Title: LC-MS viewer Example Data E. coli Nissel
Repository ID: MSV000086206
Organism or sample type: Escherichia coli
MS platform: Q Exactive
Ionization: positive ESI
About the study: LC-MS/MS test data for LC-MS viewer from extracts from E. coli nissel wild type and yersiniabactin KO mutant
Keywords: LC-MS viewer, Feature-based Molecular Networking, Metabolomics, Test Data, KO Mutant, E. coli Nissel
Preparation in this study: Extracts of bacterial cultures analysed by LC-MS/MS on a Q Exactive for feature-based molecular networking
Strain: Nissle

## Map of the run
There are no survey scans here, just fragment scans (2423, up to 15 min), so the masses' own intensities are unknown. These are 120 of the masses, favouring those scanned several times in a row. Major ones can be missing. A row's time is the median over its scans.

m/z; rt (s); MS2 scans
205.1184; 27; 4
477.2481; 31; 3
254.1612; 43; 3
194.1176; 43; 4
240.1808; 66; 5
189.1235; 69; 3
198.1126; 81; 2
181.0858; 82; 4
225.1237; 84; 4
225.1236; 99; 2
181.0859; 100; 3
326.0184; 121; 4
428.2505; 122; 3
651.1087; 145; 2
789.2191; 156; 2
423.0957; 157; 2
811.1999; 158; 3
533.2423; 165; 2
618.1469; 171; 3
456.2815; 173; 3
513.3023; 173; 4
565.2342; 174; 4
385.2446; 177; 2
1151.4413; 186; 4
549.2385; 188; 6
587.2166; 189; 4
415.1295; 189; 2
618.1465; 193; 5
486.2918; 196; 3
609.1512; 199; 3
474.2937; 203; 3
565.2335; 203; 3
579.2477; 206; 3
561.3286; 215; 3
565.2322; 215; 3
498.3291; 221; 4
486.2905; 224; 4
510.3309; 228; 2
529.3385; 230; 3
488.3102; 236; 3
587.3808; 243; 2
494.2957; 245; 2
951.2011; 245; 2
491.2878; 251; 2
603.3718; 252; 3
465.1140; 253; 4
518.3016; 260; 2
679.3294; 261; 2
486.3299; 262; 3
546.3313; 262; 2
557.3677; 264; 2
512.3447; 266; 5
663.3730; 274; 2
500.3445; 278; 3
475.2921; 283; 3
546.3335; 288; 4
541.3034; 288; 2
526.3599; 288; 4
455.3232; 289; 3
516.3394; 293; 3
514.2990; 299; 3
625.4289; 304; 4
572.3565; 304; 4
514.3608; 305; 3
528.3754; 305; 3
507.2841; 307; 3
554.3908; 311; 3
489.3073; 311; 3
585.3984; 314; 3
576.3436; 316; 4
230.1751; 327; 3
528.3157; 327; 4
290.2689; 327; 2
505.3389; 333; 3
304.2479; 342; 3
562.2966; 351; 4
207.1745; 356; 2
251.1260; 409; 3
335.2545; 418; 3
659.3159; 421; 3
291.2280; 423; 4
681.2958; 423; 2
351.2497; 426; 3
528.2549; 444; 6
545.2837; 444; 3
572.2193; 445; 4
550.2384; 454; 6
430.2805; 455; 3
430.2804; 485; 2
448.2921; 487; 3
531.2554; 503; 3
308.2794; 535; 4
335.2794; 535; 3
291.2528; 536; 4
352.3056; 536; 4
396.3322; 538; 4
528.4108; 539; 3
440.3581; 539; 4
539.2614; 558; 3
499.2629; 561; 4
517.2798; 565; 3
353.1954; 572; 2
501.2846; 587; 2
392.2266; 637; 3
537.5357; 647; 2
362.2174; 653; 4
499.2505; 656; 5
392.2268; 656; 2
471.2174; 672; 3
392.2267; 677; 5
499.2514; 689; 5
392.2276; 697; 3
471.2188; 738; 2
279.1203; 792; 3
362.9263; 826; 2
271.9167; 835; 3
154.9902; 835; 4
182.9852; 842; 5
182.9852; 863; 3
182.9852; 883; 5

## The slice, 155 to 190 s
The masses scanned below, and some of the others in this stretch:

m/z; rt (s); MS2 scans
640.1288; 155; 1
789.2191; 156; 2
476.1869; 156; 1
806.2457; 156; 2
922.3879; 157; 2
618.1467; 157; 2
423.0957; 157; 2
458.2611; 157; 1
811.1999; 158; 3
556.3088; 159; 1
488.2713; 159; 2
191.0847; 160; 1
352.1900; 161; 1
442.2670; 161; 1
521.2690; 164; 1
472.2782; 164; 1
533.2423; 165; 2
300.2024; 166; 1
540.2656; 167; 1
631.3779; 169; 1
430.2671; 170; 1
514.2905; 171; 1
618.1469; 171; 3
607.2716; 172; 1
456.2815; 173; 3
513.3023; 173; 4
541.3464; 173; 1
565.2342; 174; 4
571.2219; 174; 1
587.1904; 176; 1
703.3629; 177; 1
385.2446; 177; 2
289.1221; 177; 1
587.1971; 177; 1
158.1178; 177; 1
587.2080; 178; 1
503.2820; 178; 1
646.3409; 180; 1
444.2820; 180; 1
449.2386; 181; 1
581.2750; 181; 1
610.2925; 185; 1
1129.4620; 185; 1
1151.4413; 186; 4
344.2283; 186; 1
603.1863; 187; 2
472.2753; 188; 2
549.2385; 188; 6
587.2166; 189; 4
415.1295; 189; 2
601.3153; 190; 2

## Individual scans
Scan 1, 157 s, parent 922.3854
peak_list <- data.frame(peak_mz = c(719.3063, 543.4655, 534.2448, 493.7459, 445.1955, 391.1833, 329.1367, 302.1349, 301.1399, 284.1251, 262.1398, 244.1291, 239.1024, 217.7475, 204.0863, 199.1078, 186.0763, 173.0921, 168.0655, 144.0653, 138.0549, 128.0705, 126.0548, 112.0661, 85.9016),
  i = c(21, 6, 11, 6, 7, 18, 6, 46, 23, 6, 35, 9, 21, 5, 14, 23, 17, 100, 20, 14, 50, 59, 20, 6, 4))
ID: Tentative: (NAG)(anNAM)-AemA (C37H59N7O20, [M+H]+), CC(=O)NC1C(OC2C3COC(O3)C(NC(C)=O)C2OC(C)C(=O)NC(C)C(=O)NC(CCC(=O)NC(CCCC(N)C(=O)O)C(=O)NC(C)C(=O)O)C(=O)O)OC(CO)C(O)C1O, or a close isomer. Class: Organic acids and derivatives > Carboxylic acids and derivatives.
Peaks:
  719.3063 C28H51N2O19+
  391.1833 C15H27N4O8+
  329.1367 C15H17N6O3+
  262.1398 C10H20N3O5+
  244.1291 C10H18N3O4+
  239.1024 C11H15N2O4+
  204.0863 C8H14NO5+
  199.1078 C9H15N2O3+
  186.0763 C8H12NO4+
  173.0921 C7H13N2O3+
  168.0655 C8H10NO3+
  144.0653 C6H10NO3+
  138.0549 C7H8NO2+
  128.0705 C6H10NO2+
  126.0548 C6H8NO2+

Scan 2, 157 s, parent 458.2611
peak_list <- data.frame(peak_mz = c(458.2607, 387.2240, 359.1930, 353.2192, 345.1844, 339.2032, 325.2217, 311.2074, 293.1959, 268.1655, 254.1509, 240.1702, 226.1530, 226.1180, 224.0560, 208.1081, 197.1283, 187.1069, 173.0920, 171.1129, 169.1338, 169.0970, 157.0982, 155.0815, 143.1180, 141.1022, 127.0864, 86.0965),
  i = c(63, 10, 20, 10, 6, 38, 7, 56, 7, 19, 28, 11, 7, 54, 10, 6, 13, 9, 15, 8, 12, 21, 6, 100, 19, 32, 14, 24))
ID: C20H36N5O7+; most likely C20H35N5O7 as [M+H]+. No structure assigned. Class: Polypeptides.
Peaks:
  458.2607 C20H36N5O7+ (precursor)
  387.2240 C17H31N4O6+ (C3H5NO lost)
  359.1930 C15H27N4O6+ (C5H9NO lost)
  353.2192 C17H29N4O4+
  339.2032 C16H27N4O4+
  325.2217 C15H33O7+
  293.1959 C14H29O6+
  268.1655 C13H22N3O3+
  254.1509 C12H20N3O3+
  240.1702 C12H22N3O2+
  226.1180 C10H16N3O3+
  208.1081 C10H14N3O2+
  197.1283 C10H17N2O2+
  173.0920 C7H13N2O3+
  171.1129 C8H15N2O2+
  169.1338 C9H17N2O+
  169.0970 C8H13N2O2+
  157.0982 C7H13N2O2+
  155.0815 C7H11N2O2+
  143.1180 C7H15N2O+
  141.1022 C7H13N2O+
  127.0864 C6H11N2O+
  86.0965 C5H12N+

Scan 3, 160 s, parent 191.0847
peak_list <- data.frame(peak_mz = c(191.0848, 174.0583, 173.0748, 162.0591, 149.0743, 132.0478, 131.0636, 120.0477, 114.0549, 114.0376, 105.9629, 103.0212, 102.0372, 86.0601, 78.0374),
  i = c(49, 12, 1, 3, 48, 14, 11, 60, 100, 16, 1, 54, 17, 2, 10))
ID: The ion is C7H15N2O2S+. Class: Carboxylic acids and derivatives.
Peaks:
  191.0848 C7H15N2O2S+ (precursor)
  174.0583 C7H12NO2S+ (NH3 lost)
  149.0743 C5H13N2OS+ (C2H2O lost)
  132.0478 C5H10NOS+ (C2H5NO lost)
  131.0636 C5H11N2S+ (C2H4O2 lost)
  120.0477 C4H10NOS+ (C3H5NO lost)
  114.0549 C5H8NO2+ (C2H7NS lost)
  114.0376 C5H8NS+ (C2H7NO2 lost)
  103.0212 C4H7OS+ (C3H8N2O lost)
  102.0372 C4H8NS+ (C3H7NO2 lost)
  78.0374 C2H8NS+

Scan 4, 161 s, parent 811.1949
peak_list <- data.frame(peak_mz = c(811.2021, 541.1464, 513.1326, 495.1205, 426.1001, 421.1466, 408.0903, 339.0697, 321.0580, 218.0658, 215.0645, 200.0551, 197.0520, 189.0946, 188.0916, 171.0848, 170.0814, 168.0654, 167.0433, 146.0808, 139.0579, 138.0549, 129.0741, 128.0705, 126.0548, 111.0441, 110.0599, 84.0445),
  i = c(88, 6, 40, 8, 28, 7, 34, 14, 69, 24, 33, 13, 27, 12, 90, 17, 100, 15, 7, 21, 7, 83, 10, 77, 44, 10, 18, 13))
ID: Low-mass fragments fit 170.0814 C8H12NO3+, 168.0654 C8H10NO3+, 146.0808 C6H12NO3+, 138.0549 C7H8NO2+, 128.0705 C6H10NO2+, 126.0548 C6H8NO2+, 111.0441 C6H7O2+, 110.0599 C6H8NO+, 84.0445 C4H6NO+. No formula scored well. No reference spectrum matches.

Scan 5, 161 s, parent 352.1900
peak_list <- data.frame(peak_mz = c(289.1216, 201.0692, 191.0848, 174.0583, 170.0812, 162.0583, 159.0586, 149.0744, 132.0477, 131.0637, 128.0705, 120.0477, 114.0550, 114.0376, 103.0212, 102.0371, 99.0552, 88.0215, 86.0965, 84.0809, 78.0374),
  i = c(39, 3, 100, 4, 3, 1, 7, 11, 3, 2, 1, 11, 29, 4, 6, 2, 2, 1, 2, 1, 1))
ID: Low-mass fragments fit 114.0550 C5H8NO2+. Tentative formulas, best first: C14H30N3O5S+ 0.47. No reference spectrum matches.

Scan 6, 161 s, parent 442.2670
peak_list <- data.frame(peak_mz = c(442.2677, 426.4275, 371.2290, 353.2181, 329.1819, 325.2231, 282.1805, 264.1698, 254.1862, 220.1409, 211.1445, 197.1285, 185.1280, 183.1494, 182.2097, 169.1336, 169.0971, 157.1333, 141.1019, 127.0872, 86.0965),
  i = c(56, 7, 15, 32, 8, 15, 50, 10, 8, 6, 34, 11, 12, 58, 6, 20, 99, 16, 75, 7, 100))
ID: C20H36N5O6+; most likely C20H35N5O6 as [M+H]+. No structure assigned. Class: Polypeptides. This scan alone may not settle the call.
Peaks:
  442.2677 C20H36N5O6+ (precursor)
  371.2290 C17H31N4O5+ (C3H5NO lost)
  353.2181 C17H29N4O4+ (C3H7NO2 lost)
  329.1819 C14H25N4O5+
  325.2231 C16H29N4O3+
  282.1805 C14H24N3O3+
  264.1698 C14H22N3O2+
  254.1862 C13H24N3O2+
  220.1409 C7H18N5O3+
  211.1445 C11H19N2O2+
  197.1285 C10H17N2O2+
  185.1280 C9H17N2O2+
  183.1494 C10H19N2O+
  169.1336 C9H17N2O+
  169.0971 C8H13N2O2+
  157.1333 C8H17N2O+
  141.1019 C7H13N2O+
  127.0872 C6H11N2O+
  86.0965 C5H12N+
Structure candidates for C20H35N5O6 [M+H]+, most likely first:
  CC(NC(=O)C(NC(=O)CNC(=O)C1CCCN1C(=O)C(N)C(C)C)C(C)C)C(=O)O (in silico), p=0.13
  something else, p=0.87

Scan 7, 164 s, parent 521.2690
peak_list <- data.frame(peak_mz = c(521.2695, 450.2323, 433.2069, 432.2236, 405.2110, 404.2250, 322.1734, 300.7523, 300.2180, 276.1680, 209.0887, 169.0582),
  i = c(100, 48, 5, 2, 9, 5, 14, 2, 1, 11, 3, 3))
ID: C22H38N6NaO7+; most likely C22H38N6O7 as [M+Na]+. No structure assigned. This ion alone may not settle the call.
Peaks:
  521.2695 C22H38N6NaO7+ (precursor)
  450.2323 C19H33N5NaO6+ (C3H5NO lost)
  276.1680 C13H23N3NaO2+
  209.0887 C5H13N4O5+
  169.0582 C5H10N2NaO3+

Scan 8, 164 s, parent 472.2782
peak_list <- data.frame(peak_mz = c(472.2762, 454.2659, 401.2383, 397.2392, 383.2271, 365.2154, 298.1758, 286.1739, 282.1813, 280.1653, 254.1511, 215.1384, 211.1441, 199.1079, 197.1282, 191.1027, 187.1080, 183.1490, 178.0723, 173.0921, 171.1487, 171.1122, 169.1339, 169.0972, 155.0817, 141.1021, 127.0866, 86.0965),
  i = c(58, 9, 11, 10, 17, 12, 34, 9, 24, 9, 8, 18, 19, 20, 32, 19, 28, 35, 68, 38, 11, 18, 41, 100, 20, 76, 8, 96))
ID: Low-mass fragments fit 173.0921 C7H13N2O3+, 169.1339 C9H17N2O+, 169.0972 C8H13N2O2+, 155.0817 C7H11N2O2+, 141.1021 C7H13N2O+, 127.0866 C6H11N2O+, 86.0965 C5H12N+. Commonly read as 86.0965 (leucine or isoleucine immonium), though other structures fit. Tentative formulas, best first: C21H38N5O7+ 0.09. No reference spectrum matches.

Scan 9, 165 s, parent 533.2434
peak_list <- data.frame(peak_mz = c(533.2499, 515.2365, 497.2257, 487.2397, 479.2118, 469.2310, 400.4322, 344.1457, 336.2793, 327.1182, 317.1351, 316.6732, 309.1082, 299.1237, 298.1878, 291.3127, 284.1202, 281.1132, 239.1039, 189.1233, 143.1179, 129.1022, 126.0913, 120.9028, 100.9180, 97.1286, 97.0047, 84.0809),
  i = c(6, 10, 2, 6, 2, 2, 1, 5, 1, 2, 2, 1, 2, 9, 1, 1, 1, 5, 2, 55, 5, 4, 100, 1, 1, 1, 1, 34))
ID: C22H37N4O11+; most likely C22H36N4O11 as [M+H]+. No structure assigned. This scan alone may not settle the call.
Peaks:
  533.2499 C22H37N4O11+ (precursor)
  515.2365 C22H35N4O10+ (H2O lost)
  487.2397 C21H35N4O9+ (CH2O2 lost)
  344.1457 C14H22N3O7+
  299.1237 C13H19N2O6+
  281.1132 C13H17N2O5+
  189.1233 C8H17N2O3+
  143.1179 C7H15N2O+
  126.0913 C7H12NO+
  84.0809 C5H10N+
Structure candidates for C22H36N4O11 [M+H]+, most likely first:
  CC(=O)NCCCCC(NC(=O)CC(O)(CC(=O)NC(CCCCNC(C)=O)C(=O)O)C(=O)O)C(=O)O (in silico), p=0.13
  something else, p=0.87

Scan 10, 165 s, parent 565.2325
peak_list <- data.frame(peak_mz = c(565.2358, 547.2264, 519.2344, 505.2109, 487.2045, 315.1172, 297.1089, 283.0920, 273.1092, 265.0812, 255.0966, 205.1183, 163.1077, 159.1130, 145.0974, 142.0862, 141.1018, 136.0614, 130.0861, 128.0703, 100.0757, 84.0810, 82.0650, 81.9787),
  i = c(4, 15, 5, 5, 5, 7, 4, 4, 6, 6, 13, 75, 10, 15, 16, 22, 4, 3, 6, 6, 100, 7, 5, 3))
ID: Neutral formula C22H36N4O13 ([M+H]+); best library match Aerobactin, SMILES CC(=O)N(O)CCCCC(NC(=O)CC(O)(CC(=O)NC(CCCCN(O)C(C)=O)C(=O)O)C(=O)O)C(=O)O. (Organic acids and derivatives > Carboxylic acids and derivatives).
Peaks:
  565.2358 C22H37N4O13+ (precursor)
  547.2264 C22H35N4O12+ (H2O lost)
  487.2045 C20H31N4O10+ (C2H6O3 lost)
  297.1089 C13H17N2O6+
  283.0920 C12H15N2O6+
  273.1092 C11H17N2O6+
  265.0812 C12H13N2O5+
  255.0966 C11H15N2O5+
  205.1183 C8H17N2O4+ from *NC(CCCCN(O)C(C)=O)C(=O)O
  163.1077 C6H15N2O3+
  159.1130 C7H15N2O2+
  145.0974 C6H13N2O2+
  142.0862 C7H12NO2+
  141.1018 C7H13N2O+
  130.0861 C6H12NO2+ from *CCCCN(O)C(C)=O
  128.0703 C6H10NO2+
  100.0757 C5H10NO+
  84.0810 C5H10N+
  82.0650 C5H8N+

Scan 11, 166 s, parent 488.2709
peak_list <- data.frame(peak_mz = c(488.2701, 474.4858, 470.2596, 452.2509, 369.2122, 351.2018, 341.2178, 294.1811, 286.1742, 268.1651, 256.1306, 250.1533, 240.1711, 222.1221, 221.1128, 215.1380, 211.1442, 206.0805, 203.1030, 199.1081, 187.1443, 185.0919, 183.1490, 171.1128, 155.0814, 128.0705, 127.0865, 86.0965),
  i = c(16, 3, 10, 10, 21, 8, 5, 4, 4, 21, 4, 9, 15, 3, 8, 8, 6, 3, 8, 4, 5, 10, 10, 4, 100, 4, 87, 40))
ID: C21H38N5O8+; most likely C21H37N5O8 as [M+H]+. No structure assigned. Class: Polypeptides.
Peaks:
  488.2701 C21H38N5O8+ (precursor)
  470.2596 C21H36N5O7+ (H2O lost)
  452.2509 C21H34N5O6+ (2 H2O lost)
  369.2122 C17H29N4O5+
  268.1651 C13H22N3O3+
  240.1711 C12H22N3O2+
  221.1128 C8H17N2O5+
  211.1442 C11H19N2O2+
  203.1030 C8H15N2O4+
  199.1081 C9H15N2O3+
  187.1443 C9H19N2O2+
  185.0919 C8H13N2O3+
  183.1490 C10H19N2O+
  155.0814 C7H11N2O2+
  127.0865 C6H11N2O+
  86.0965 C5H12N+
Structure candidates for C21H37N5O8 [M+H]+, most likely first:
  CC(C)CC(NC(=O)C1CCCN1C(=O)CN)C(=O)NC(C(=O)NC(C(=O)O)C(C)O)C(C)O (in silico), p=0.10
  something else, p=0.90

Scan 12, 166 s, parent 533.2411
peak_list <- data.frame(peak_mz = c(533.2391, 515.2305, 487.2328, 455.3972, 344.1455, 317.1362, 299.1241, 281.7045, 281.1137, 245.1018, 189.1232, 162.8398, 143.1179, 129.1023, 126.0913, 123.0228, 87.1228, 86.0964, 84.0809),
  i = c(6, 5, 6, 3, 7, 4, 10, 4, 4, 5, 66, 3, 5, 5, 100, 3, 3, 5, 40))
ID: Best formula C27H29FN8O3 as [M+H]+; not identified further.
Peaks:
  533.2391 C27H30FN8O3+ (precursor)
  515.2305 C27H28FN8O2+ (H2O lost)
  317.1362 C14H17N6O3+
  281.1137 C14H13N6O+
  189.1232 C8H17N2O3+
  143.1179 C7H15N2O+
  129.1023 C6H13N2O+
  126.0913 C7H12NO+
  86.0964 C5H12N+
  84.0809 C5H10N+

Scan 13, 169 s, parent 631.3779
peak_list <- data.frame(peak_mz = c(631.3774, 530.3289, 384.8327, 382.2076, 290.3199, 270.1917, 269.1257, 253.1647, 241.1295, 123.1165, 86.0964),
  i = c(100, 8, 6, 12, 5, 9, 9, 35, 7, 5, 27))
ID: Low-mass fragments fit 123.1165 C9H15+, 86.0964 C5H12N+. Commonly read as 86.0964 (leucine or isoleucine immonium), though other structures fit. No formula scored well. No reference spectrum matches.

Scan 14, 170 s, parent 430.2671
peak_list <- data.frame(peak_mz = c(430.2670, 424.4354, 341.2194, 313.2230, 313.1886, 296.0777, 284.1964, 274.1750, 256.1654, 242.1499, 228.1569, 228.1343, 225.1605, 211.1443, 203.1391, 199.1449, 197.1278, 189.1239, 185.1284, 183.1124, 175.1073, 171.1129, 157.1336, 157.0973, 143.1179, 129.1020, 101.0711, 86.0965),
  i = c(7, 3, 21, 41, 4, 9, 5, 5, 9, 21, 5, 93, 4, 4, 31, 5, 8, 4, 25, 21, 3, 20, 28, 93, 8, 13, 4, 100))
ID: Low-mass fragments fit 171.1129 C8H15N2O2+, 157.1336 C8H17N2O+, 157.0973 C7H13N2O2+, 143.1179 C7H15N2O+, 86.0965 C5H12N+. Commonly read as 86.0965 (leucine or isoleucine immonium), though other structures fit. No formula scored well. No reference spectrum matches.

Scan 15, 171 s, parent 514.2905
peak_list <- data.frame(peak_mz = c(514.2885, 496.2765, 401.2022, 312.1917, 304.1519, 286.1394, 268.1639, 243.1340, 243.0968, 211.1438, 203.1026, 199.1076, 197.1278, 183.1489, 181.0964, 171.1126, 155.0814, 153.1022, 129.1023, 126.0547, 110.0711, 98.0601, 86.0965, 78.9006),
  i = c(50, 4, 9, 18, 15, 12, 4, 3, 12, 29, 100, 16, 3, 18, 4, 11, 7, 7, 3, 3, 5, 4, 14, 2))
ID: Low-mass fragments fit 155.0814 C7H11N2O2+, 153.1022 C8H13N2O+, 86.0965 C5H12N+. No formula scored well. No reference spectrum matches.

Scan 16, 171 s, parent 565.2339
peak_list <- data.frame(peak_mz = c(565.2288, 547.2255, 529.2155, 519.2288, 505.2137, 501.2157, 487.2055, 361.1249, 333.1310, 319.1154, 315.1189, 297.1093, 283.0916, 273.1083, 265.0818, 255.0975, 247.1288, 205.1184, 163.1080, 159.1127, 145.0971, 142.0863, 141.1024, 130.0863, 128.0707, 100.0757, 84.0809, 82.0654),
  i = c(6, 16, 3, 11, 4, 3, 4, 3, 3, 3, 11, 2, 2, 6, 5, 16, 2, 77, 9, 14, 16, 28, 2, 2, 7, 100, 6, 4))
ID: Neutral formula C22H36N4O13 ([M+H]+); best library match Aerobactin, SMILES CC(=O)N(O)CCCCC(NC(=O)CC(O)(CC(=O)NC(CCCCN(O)C(C)=O)C(=O)O)C(=O)O)C(=O)O. Class: Carboxylic acids and derivatives.
Peaks:
  565.2288 C22H37N4O13+ (precursor)
  547.2255 C22H35N4O12+ (H2O lost)
  529.2155 C22H33N4O11+ (2 H2O lost)
  519.2288 C21H35N4O11+ (CH2O2 lost)
  505.2137 C20H33N4O11+ (C2H4O2 lost)
  361.1249 C14H21N2O9+ from *C(=O)CC(O)(CC(=O)NC(CCCCN(O)C(C)=O)C(=O)O)C(=O)O
  315.1189 C13H19N2O7+
  297.1093 C13H17N2O6+
  283.0916 C12H15N2O6+
  273.1083 C11H17N2O6+
  265.0818 C12H13N2O5+
  255.0975 C11H15N2O5+
  247.1288 C10H19N2O5+ from *CC(=O)NC(CCCCN(O)C(C)=O)C(=O)O
  205.1184 C8H17N2O4+ from *NC(CCCCN(O)C(C)=O)C(=O)O
  163.1080 C6H15N2O3+
  159.1127 C7H15N2O2+
  145.0971 C6H13N2O2+
  142.0863 C7H12NO2+
  141.1024 C7H13N2O+
  130.0863 C6H12NO2+ from *CCCCN(O)C(C)=O
  128.0707 C6H10NO2+
  100.0757 C5H10NO+
  84.0809 C5H10N+
  82.0654 C5H8N+

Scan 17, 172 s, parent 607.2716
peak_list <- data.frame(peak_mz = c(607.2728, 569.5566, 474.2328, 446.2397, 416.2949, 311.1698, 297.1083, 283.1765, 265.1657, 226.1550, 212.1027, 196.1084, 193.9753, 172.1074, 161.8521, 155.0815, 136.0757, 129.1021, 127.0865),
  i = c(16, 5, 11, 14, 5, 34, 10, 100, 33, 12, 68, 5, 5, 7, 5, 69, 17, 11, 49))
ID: Low-mass fragments fit 155.0815 C7H11N2O2+, 136.0757 C8H10NO+, 129.1021 C6H13N2O+, 127.0865 C6H11N2O+. Commonly read as 136.0757 (tyrosine immonium), though other structures fit. No formula scored well. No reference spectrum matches.

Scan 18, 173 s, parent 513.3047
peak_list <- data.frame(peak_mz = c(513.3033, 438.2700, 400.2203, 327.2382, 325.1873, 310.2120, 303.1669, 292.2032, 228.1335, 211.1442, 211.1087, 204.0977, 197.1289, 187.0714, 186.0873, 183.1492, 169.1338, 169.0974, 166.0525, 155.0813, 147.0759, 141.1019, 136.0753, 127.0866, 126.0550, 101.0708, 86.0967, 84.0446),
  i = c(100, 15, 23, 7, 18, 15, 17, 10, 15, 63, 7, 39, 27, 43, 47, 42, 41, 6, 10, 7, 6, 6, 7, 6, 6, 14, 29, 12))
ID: C23H41N6O7+; most likely C23H40N6O7 as [M+H]+. No structure assigned. Class: Polypeptides.
Peaks:
  513.3033 C23H41N6O7+ (precursor)
  438.2700 C21H36N5O5+ (C2H5NO2 lost)
  400.2203 C17H30N5O6+
  327.2382 C16H31N4O3+
  325.1873 C15H25N4O4+
  310.2120 C16H28N3O3+
  303.1669 C12H23N4O5+
  228.1335 C10H18N3O3+
  211.1442 C11H19N2O2+
  211.1087 C10H15N2O3+
  204.0977 C7H14N3O4+
  197.1289 C10H17N2O2+
  187.0714 C7H11N2O4+
  186.0873 C7H12N3O3+
  183.1492 C10H19N2O+
  169.1338 C9H17N2O+
  169.0974 C8H13N2O2+
  166.0525 C11H6N2+•
  155.0813 C7H11N2O2+
  147.0759 C5H11N2O3+
  141.1019 C7H13N2O+
  136.0753 C8H10NO+
  127.0866 C6H11N2O+
  126.0550 C6H8NO2+
  101.0708 C4H9N2O+
  86.0967 C5H12N+
  84.0446 C4H6NO+

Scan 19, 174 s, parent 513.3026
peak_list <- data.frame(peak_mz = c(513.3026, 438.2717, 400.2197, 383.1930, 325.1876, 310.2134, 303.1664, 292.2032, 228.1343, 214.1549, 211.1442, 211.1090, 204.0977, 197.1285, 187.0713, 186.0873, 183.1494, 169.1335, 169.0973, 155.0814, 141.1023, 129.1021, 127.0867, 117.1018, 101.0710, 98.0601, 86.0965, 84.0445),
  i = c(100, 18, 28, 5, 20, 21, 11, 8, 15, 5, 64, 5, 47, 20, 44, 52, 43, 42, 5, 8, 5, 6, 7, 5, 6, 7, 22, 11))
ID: C23H41N6O7+; most likely C23H40N6O7 as [M+H]+. No structure assigned. Class: Polypeptides.
Peaks:
  513.3026 C23H41N6O7+ (precursor)
  438.2717 C21H36N5O5+ (C2H5NO2 lost)
  400.2197 C17H30N5O6+
  383.1930 C17H27N4O6+
  325.1876 C15H25N4O4+
  310.2134 C16H28N3O3+
  303.1664 C12H23N4O5+
  228.1343 C10H18N3O3+
  214.1549 C10H20N3O2+
  211.1442 C11H19N2O2+
  204.0977 C7H14N3O4+
  197.1285 C10H17N2O2+
  187.0713 C7H11N2O4+
  186.0873 C7H12N3O3+
  183.1494 C10H19N2O+
  169.1335 C9H17N2O+
  169.0973 C8H13N2O2+
  155.0814 C7H11N2O2+
  141.1023 C7H13N2O+
  129.1021 C6H13N2O+
  127.0867 C6H11N2O+
  117.1018 C5H13N2O+
  101.0710 C4H9N2O+
  98.0601 C5H8NO+
  86.0965 C5H12N+
  84.0445 C4H6NO+

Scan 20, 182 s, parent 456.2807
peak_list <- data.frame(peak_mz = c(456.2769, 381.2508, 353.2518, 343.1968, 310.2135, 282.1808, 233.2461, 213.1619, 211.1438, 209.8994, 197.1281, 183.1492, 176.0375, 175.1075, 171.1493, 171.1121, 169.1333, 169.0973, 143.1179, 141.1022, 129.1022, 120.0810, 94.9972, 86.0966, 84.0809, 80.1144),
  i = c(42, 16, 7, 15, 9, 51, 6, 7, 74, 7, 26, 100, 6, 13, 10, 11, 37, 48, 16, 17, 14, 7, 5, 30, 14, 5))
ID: C21H38N5O6+; most likely C21H37N5O6 as [M+H]+. No structure assigned. Class: Polypeptides.
Peaks:
  456.2769 C21H38N5O6+ (precursor)
  381.2508 C19H33N4O4+ (C2H5NO2 lost)
  343.1968 C15H27N4O5+
  310.2135 C16H28N3O3+
  282.1808 C14H24N3O3+
  211.1438 C11H19N2O2+
  197.1281 C10H17N2O2+
  183.1492 C10H19N2O+
  175.1075 C7H15N2O3+
  171.1493 C9H19N2O+
  171.1121 C8H15N2O2+
  169.1333 C9H17N2O+
  169.0973 C8H13N2O2+
  143.1179 C7H15N2O+
  141.1022 C7H13N2O+
  129.1022 C6H13N2O+
  120.0810 C8H10N+
  86.0966 C5H12N+
  84.0809 C5H10N+

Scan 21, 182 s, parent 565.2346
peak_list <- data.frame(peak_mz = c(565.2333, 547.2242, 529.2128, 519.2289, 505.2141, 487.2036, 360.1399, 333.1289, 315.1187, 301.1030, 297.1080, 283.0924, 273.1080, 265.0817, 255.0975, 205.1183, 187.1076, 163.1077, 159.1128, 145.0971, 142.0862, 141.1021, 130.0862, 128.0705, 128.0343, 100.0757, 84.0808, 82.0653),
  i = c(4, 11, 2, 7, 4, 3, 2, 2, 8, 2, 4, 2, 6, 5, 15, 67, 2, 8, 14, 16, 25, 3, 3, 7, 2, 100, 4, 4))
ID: C22H36N4O13, seen as [M+H]+. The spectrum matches Aerobactin, CC(=O)N(O)CCCCC(NC(=O)CC(O)(CC(=O)NC(CCCCN(O)C(C)=O)C(=O)O)C(=O)O)C(=O)O (MSI level 2). Stereochemistry is not determined. Belongs to Organic acids and derivatives / Carboxylic acids and derivatives.
Peaks:
  565.2333 C22H37N4O13+ (precursor)
  547.2242 C22H35N4O12+ (H2O lost)
  529.2128 C22H33N4O11+ (2 H2O lost)
  519.2289 C21H35N4O11+ (CH2O2 lost)
  505.2141 C20H33N4O11+ (C2H4O2 lost)
  487.2036 C20H31N4O10+ (C2H6O3 lost)
  360.1399 C14H22N3O8+
  333.1289 C13H21N2O8+ from *CC(O)(CC(=O)NC(CCCCN(O)C(C)=O)C(=O)O)C(=O)O
  315.1187 C13H19N2O7+
  301.1030 C12H17N2O7+
  297.1080 C13H17N2O6+
  283.0924 C12H15N2O6+
  273.1080 C11H17N2O6+
  265.0817 C12H13N2O5+
  255.0975 C11H15N2O5+
  205.1183 C8H17N2O4+ from *NC(CCCCN(O)C(C)=O)C(=O)O
  187.1076 C8H15N2O3+
  163.1077 C6H15N2O3+
  159.1128 C7H15N2O2+
  145.0971 C6H13N2O2+
  142.0862 C7H12NO2+
  141.1021 C7H13N2O+
  130.0862 C6H12NO2+ from *CCCCN(O)C(C)=O
  128.0705 C6H10NO2+
  128.0343 C5H6NO3+
  100.0757 C5H10NO+
  84.0808 C5H10N+
  82.0653 C5H8N+

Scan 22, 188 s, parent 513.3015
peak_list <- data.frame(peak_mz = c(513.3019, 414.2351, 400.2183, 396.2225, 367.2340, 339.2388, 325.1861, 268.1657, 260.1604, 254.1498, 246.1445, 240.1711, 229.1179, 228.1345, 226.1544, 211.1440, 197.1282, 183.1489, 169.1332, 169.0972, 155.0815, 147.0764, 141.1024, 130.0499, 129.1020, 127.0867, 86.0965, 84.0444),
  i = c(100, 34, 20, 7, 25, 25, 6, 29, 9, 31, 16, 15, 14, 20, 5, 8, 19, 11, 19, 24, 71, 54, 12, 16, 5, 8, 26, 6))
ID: C23H41N6O7+; most likely C23H40N6O7 as [M+H]+. No structure assigned.
Peaks:
  513.3019 C23H41N6O7+ (precursor)
  414.2351 C18H32N5O6+ (C5H9NO lost)
  400.2183 C17H30N5O6+
  367.2340 C18H31N4O4+
  325.1861 C15H25N4O4+
  268.1657 C13H22N3O3+
  260.1604 C11H22N3O4+
  254.1498 C12H20N3O3+
  246.1445 C10H20N3O4+
  240.1711 C12H22N3O2+
  229.1179 C10H17N2O4+
  228.1345 C10H18N3O3+
  226.1544 C11H20N3O2+
  211.1440 C11H19N2O2+
  197.1282 C10H17N2O2+
  183.1489 C10H19N2O+
  169.1332 C9H17N2O+
  169.0972 C8H13N2O2+
  155.0815 C7H11N2O2+
  147.0764 C5H11N2O3+
  141.1024 C7H13N2O+
  130.0499 C5H8NO3+
  129.1020 C6H13N2O+
  127.0867 C6H11N2O+
  86.0965 C5H12N+
  84.0444 C4H6NO+

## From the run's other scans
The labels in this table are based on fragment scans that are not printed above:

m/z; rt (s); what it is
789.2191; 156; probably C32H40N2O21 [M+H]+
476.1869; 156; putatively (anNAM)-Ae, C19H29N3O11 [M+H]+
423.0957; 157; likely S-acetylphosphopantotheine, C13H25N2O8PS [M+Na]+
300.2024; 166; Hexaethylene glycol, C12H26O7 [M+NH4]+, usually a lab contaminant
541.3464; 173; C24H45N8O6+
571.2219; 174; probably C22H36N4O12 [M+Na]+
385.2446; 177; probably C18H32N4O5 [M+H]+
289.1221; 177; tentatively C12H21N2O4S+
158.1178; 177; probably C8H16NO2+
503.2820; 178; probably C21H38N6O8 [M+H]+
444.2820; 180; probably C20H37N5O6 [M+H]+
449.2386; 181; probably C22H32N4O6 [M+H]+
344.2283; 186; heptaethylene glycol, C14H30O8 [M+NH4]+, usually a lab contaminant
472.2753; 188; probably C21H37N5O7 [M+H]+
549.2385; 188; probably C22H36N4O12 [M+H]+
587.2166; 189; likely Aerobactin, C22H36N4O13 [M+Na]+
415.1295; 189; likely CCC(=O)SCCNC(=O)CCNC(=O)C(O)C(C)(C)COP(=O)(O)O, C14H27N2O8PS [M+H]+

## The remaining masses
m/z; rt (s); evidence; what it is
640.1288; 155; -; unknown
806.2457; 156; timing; probably [M+NH4]+ of the molecule that gives 789.2191 (C32H40N2O21)
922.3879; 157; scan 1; tentatively (NAG)(anNAM)-AemA or an isomer, C37H59N7O20 [M+H]+
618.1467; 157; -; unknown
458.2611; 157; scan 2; probably C20H35N5O7 [M+H]+
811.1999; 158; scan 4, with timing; probably [M+Na]+ of the molecule that gives 789.2191 (C32H40N2O21)
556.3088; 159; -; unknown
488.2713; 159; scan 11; probably C21H37N5O8 [M+H]+
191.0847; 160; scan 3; C7H15N2O2S+
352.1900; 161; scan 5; unknown
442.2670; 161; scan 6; probably C20H35N5O6 [M+H]+
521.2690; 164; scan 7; probably C22H38N6O7 [M+Na]+
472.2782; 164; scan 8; unknown
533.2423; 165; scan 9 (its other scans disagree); probably C22H36N4O11 [M+H]+
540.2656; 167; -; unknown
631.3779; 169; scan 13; unknown
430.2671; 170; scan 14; unknown
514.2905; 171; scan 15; unknown
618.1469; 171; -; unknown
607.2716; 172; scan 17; unknown
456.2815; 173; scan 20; probably C21H37N5O6 [M+H]+
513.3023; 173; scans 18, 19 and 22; probably C23H40N6O7 [M+H]+
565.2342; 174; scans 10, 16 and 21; putatively Aerobactin, C22H36N4O13 [M+H]+
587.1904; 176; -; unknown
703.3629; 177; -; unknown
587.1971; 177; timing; probably [M+K]+ of the molecule that gives 571.2219 (C22H36N4O12)
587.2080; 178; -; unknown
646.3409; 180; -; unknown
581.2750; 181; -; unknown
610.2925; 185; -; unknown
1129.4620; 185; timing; probably [2M+H]+ of the molecule that gives 587.2166 (likely Aerobactin)
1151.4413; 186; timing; probably [2M+Na]+ of the molecule that gives 587.2166 (likely Aerobactin)
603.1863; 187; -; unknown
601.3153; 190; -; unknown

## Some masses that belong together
- At 156 s, 3 masses probably come from one molecule, C32H40N2O21: 789.2191 [M+H]+, 811.1999 [M+Na]+ and 806.2457 [M+NH4]+.
- At 174 s, 2 masses probably come from one molecule, C22H36N4O12: 571.2219 [M+Na]+ and 587.1971 [M+K]+.
- At 189 s, 3 masses probably come from one molecule, likely Aerobactin (C22H36N4O13): 587.2166 [M+Na]+, 1129.4620 [2M+H]+ and 1151.4413 [2M+Na]+.